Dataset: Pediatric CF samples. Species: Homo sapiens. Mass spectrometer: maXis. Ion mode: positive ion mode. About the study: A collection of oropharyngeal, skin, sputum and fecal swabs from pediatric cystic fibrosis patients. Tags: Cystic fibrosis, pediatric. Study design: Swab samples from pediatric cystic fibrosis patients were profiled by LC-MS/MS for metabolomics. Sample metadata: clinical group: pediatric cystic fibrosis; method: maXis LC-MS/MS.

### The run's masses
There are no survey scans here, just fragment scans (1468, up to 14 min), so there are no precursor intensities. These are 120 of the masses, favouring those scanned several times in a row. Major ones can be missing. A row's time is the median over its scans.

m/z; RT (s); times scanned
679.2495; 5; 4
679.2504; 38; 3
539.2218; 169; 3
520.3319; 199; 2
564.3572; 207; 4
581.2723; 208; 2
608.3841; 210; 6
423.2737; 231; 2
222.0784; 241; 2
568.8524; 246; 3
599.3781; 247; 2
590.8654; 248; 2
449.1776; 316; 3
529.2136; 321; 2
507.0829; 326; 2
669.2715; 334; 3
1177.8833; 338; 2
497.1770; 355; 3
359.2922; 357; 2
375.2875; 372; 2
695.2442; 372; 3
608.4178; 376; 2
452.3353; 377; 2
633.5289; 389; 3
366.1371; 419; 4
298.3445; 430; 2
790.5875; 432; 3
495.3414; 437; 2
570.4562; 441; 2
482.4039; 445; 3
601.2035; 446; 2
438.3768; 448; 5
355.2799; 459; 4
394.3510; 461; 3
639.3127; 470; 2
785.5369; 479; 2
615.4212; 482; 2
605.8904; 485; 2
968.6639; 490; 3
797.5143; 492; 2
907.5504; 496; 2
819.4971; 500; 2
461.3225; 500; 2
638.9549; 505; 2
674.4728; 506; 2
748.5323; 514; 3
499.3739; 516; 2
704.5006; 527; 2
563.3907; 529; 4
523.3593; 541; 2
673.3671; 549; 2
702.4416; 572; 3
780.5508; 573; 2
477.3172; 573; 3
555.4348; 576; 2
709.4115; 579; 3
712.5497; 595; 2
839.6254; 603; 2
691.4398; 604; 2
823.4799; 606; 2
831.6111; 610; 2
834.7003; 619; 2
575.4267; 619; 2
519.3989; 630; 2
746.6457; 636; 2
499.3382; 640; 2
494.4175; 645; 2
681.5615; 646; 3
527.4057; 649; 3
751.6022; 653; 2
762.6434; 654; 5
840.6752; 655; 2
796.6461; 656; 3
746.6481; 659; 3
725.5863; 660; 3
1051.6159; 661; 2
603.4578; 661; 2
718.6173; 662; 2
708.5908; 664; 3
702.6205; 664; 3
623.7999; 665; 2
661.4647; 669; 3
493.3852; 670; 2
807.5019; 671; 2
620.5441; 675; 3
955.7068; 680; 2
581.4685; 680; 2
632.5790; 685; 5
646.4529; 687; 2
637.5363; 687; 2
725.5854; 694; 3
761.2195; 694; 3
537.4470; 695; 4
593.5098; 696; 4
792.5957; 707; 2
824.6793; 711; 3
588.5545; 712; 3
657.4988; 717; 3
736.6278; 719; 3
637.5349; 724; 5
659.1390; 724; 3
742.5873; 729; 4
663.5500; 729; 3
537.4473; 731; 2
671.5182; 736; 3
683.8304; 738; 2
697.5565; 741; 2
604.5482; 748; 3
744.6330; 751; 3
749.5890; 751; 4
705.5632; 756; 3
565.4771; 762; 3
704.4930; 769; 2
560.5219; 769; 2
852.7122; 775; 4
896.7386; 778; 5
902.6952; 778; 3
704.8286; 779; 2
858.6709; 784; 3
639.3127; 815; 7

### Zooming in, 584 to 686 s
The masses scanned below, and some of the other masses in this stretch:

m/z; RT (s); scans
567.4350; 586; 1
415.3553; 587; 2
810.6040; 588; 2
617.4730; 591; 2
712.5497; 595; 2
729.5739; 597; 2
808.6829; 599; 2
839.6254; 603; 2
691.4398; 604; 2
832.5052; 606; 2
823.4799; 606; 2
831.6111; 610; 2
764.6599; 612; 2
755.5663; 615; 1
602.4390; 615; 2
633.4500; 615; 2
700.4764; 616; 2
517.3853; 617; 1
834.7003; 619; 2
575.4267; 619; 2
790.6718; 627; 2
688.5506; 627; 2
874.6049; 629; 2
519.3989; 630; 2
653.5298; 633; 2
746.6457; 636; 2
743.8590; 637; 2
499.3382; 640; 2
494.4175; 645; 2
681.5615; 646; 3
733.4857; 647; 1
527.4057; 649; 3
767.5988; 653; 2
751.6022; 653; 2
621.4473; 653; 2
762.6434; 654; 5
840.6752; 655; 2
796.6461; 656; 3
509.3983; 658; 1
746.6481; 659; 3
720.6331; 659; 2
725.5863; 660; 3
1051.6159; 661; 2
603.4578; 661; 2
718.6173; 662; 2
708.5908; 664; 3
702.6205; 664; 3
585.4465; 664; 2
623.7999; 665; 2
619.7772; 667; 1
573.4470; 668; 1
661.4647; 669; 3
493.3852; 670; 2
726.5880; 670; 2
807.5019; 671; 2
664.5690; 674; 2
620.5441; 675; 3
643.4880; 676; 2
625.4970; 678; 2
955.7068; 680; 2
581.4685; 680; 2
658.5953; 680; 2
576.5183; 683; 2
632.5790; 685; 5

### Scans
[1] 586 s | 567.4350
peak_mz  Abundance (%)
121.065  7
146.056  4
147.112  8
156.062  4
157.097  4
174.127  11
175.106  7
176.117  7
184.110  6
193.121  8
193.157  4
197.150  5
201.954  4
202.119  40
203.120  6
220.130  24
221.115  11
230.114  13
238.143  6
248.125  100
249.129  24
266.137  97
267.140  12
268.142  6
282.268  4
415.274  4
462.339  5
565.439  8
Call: Low-mass fragments fit 174.127 C12H16N+, 147.112 C6H15N2O2+. Formula: undetermined. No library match.

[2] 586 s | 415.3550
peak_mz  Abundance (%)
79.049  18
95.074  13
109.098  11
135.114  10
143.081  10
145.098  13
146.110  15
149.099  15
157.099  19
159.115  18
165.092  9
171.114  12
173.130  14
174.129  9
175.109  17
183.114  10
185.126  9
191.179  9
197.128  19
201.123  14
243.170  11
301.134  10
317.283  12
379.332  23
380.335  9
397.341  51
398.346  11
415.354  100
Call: Ion formula C28H47O2+; adduct and structure open. Some main peaks are unassigned, so the spectrum may be mixed.

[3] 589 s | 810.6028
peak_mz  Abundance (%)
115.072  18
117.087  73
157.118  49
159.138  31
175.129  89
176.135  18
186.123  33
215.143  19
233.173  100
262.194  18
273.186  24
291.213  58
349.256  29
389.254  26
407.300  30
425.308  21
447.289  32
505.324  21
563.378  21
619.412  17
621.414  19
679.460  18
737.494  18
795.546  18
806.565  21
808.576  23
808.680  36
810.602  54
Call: Ion formula probably C46H85NO8P+. This scan alone may not settle the call.

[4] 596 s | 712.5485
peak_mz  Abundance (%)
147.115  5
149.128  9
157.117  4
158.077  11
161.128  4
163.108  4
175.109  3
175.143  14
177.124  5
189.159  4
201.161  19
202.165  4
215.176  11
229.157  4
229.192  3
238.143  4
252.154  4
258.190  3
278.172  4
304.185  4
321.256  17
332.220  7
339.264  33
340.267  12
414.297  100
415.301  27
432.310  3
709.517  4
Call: Ion formula probably C44H74NO6+. This scan alone may not settle the call.

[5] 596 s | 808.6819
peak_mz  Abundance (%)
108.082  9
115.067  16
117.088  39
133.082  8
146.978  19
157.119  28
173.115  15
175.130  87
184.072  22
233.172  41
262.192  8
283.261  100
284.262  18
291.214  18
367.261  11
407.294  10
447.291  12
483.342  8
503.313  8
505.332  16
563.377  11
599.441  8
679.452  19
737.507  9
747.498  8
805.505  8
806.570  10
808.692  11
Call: Ion formula probably C45H94NO10+. This scan alone may not settle the call. Some main peaks are unassigned, so the spectrum may be mixed.

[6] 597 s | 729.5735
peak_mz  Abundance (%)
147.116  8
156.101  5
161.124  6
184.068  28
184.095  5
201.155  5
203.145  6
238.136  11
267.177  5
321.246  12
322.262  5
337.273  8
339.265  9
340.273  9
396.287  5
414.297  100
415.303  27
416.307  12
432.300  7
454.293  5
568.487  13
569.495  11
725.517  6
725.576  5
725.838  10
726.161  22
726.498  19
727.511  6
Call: Ion formula probably C44H77N2O6+. Another ion of the same compound would help confirm this.
Fragment ions:
m/z 569.495 C41H63N+•
m/z 568.487 C41H62N+
m/z 396.287 C26H38NO2+
m/z 339.265 C19H35N2O3+
m/z 337.273 C21H37O3+
m/z 184.095 C9H14NO3+
m/z 156.101 C8H14NO2+
m/z 147.116 C11H15+

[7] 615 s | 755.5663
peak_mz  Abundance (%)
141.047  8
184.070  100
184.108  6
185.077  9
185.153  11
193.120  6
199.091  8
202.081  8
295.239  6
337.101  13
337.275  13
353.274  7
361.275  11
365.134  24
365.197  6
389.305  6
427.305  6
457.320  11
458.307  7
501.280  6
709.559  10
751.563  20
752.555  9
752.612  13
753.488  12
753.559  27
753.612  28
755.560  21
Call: Ion formula probably C42H80N2O7P+.

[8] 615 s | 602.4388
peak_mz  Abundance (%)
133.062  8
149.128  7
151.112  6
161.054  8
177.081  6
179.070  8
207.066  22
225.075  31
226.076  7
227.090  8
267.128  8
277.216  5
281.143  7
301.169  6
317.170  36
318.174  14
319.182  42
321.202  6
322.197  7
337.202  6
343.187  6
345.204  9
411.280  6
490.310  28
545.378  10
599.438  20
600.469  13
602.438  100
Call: Low-mass fragments fit 151.112 C10H15O+, 149.128 C6H17N2O2+. Formula: undetermined. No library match.

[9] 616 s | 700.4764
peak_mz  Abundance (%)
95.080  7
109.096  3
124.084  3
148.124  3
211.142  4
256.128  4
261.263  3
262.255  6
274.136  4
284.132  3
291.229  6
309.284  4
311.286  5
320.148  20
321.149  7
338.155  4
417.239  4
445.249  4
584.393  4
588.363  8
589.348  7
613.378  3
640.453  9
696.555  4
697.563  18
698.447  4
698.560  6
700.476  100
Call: Ion formula probably C41H66NO8+.

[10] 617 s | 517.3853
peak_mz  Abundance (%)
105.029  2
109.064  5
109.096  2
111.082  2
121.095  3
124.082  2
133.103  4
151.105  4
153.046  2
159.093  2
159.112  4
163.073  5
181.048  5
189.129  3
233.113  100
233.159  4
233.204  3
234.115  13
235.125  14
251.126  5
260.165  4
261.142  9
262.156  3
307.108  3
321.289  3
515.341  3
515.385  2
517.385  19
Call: Ion formula probably C30H54NaO5+. Another ion of the same compound would help confirm this.
Fragment ions:
m/z 517.385 C30H54NaO5+ (precursor)
m/z 251.126 C14H19O4+
m/z 233.113 C12H18NaO3+
m/z 163.073 C8H12NaO2+
m/z 109.064 C7H9O+

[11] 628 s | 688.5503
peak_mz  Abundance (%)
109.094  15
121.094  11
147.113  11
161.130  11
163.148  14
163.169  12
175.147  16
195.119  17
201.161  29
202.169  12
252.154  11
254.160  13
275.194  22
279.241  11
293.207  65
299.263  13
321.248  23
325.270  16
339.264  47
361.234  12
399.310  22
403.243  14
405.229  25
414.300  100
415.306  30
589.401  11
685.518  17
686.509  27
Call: Ion formula probably C42H74NO6+.

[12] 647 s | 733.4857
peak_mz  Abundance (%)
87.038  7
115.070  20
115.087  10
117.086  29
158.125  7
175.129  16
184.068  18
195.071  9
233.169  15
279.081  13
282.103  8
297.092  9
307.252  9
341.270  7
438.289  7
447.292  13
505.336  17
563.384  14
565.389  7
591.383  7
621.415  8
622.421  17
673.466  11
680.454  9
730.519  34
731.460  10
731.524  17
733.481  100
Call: Neutral losses: C2H4O2 to 673.466. Low-mass fragments fit 115.087 C5H11N2O+. Formula: undetermined. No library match.

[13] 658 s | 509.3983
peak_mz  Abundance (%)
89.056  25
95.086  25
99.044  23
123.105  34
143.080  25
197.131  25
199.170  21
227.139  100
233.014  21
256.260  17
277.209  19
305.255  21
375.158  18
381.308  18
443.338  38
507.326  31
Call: Low-mass fragments fit 99.044 C5H7O2+, 95.086 C7H11+. Formula: undetermined. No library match.

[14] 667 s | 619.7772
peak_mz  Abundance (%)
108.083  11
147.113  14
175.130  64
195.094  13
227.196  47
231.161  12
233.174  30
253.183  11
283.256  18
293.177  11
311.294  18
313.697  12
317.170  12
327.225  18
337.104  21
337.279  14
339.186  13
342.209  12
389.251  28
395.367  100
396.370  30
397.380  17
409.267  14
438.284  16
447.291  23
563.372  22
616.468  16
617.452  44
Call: Low-mass fragments fit 147.113 C6H15N2O2+. Formula: undetermined. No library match.

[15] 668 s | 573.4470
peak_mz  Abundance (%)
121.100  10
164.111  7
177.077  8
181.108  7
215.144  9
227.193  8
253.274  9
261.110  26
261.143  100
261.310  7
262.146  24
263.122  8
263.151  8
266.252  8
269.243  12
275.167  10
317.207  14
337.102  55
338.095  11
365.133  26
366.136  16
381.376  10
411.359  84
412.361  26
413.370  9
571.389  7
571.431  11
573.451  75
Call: Ion formula C36H61O5+; adduct and structure open. This scan alone may not settle the call. Some main peaks are unassigned, so the spectrum may be mixed.

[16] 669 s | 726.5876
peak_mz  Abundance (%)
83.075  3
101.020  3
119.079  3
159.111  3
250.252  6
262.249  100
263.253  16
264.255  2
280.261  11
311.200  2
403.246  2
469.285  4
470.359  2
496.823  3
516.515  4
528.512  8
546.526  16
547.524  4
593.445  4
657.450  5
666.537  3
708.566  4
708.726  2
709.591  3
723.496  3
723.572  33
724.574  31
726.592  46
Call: Ion formula C42H80NO8+; adduct and structure open. This scan alone may not settle the call.

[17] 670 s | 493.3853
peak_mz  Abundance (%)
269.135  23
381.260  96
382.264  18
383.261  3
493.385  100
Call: C28H54NaO5+; most likely C28H54O5 as [M+Na]+. No structure assigned.
Fragment ions:
m/z 493.385 C28H54NaO5+ (precursor)
m/z 381.260 C20H38NaO5+
m/z 269.135 C12H22NaO5+
Structure candidates for C28H54O5 [M+Na]+, most likely first:
0.21 2-ethylhexyl 6-[6-(2-ethylhexoxy)-6-oxohexoxy]hexanoate, CCCCC(CC)COC(=O)CCCCCOCCCCCC(=O)OCC(CC)CCCC
0.03 CCCCC(CC)COC(=O)CC(OCC(CC)CCCC)C(=O)OCC(CC)CCCC (in silico)
0.76 not listed

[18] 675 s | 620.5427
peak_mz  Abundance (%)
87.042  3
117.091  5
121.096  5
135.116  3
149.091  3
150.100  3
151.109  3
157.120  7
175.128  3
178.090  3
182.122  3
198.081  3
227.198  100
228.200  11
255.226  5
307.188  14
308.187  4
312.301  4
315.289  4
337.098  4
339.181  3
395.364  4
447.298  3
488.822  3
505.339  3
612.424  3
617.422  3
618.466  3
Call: Ion formula probably C35H74NO7+. This scan alone may not settle the call. Some main peaks are unassigned, so the spectrum may be mixed.

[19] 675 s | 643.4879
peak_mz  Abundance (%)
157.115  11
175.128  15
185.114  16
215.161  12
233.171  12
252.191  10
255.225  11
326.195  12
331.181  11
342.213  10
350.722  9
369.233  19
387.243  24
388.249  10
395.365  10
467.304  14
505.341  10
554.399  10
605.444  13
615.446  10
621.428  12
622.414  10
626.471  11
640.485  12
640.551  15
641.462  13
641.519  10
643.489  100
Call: Ion formula probably C38H68NaO6+. This scan alone may not settle the call. Some main peaks are unassigned, so the spectrum may be mixed.

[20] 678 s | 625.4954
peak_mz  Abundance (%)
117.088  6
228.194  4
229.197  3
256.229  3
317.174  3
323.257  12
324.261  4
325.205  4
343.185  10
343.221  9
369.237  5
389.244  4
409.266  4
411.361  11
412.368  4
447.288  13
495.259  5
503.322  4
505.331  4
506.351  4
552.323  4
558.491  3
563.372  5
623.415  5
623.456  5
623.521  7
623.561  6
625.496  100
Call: Ion formula probably C35H70NaO7+. Another ion of the same compound would help confirm this.

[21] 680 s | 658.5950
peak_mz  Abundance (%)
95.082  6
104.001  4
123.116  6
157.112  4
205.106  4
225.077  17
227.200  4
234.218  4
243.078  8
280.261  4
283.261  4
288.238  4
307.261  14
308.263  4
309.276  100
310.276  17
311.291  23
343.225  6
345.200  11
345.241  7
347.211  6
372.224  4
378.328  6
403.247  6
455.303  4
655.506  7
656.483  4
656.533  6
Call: Formula candidates: C39H80NO6+ 0.76. The first would be C39H76O6 as [M+NH4]+. Under C39H80NO6+: fragment formulas: 309.276 C20H37O2+, 307.261 C20H35O2+, 283.261 C18H35O2+, 227.200 C14H27O2+, 205.106 C9H17O5+, 123.116 C9H15+. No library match.

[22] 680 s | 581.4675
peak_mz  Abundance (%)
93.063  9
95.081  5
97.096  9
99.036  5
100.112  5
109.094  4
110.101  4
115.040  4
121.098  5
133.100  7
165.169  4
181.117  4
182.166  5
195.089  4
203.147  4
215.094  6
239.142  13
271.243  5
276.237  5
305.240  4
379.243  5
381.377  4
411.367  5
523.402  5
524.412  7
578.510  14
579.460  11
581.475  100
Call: Low-mass fragments fit 133.100 C10H13+, 100.112 C6H14N+. Formula: undetermined. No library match.

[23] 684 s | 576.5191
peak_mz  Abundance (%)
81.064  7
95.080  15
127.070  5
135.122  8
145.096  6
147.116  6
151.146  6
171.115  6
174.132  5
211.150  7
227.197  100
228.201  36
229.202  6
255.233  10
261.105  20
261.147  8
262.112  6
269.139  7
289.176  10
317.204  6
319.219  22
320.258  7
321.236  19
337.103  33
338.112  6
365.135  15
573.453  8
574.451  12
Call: Ion formula probably C33H70NO6+. This scan alone may not settle the call. Some main peaks are unassigned, so the spectrum may be mixed.

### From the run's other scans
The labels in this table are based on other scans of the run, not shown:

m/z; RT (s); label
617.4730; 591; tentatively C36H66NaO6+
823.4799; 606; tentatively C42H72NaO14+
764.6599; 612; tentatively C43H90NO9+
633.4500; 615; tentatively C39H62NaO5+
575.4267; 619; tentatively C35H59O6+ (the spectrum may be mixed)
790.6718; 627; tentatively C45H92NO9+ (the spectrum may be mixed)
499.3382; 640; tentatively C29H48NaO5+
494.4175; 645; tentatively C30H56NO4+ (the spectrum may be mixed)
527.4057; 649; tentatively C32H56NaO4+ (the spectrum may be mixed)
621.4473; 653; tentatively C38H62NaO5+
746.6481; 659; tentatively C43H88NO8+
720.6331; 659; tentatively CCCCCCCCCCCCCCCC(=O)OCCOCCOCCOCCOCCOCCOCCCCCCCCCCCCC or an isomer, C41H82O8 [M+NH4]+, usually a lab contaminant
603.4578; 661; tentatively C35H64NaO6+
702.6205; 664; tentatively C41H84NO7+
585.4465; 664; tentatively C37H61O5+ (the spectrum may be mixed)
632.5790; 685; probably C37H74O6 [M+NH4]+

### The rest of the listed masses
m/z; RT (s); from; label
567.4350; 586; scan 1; unknown
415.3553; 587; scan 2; probably C28H47O2+ (the spectrum may be mixed)
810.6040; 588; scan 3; tentatively C46H85NO8P+
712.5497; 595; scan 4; tentatively C44H74NO6+
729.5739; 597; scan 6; tentatively C44H77N2O6+
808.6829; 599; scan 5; tentatively C45H94NO10+ (the spectrum may be mixed)
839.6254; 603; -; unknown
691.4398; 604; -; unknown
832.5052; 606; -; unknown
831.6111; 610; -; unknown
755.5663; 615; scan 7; tentatively C42H80N2O7P+
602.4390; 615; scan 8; unknown
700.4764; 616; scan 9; tentatively C41H66NO8+
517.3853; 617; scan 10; tentatively C30H54NaO5+
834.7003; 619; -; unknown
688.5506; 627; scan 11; tentatively C42H74NO6+
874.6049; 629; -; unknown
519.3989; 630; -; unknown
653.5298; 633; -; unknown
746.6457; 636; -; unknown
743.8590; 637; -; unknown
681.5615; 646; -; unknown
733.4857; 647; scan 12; unknown
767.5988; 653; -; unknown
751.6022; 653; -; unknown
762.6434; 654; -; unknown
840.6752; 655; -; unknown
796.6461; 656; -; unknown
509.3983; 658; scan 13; unknown
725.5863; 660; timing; probably [M+Na]+ of the molecule that gives 720.6331 (C41H82O8), usually a lab contaminant
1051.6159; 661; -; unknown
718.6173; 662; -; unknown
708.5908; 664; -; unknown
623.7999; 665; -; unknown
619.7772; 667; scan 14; unknown
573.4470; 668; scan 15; probably C36H61O5+ (the spectrum may be mixed)
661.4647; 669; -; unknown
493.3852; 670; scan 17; probably C28H54O5 [M+Na]+
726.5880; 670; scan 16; probably C42H80NO8+
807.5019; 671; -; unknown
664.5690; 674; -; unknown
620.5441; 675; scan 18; tentatively C35H74NO7+ (the spectrum may be mixed)
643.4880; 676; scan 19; tentatively C38H68NaO6+ (the spectrum may be mixed)
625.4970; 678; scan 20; tentatively C35H70NaO7+
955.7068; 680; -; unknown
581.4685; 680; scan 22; unknown
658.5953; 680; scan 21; unknown
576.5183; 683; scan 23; tentatively C33H70NO6+ (the spectrum may be mixed)

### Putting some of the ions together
- At 659 s, 2 masses probably come from one molecule, tentatively CCCCCCCCCCCCCCCC(=O)OCCOCCOCCOCCOCCOCCOCCCCCCCCCCCCC or an isomer (C41H82O8), usually a lab contaminant: 720.6331 [M+NH4]+ and 725.5863 [M+Na]+.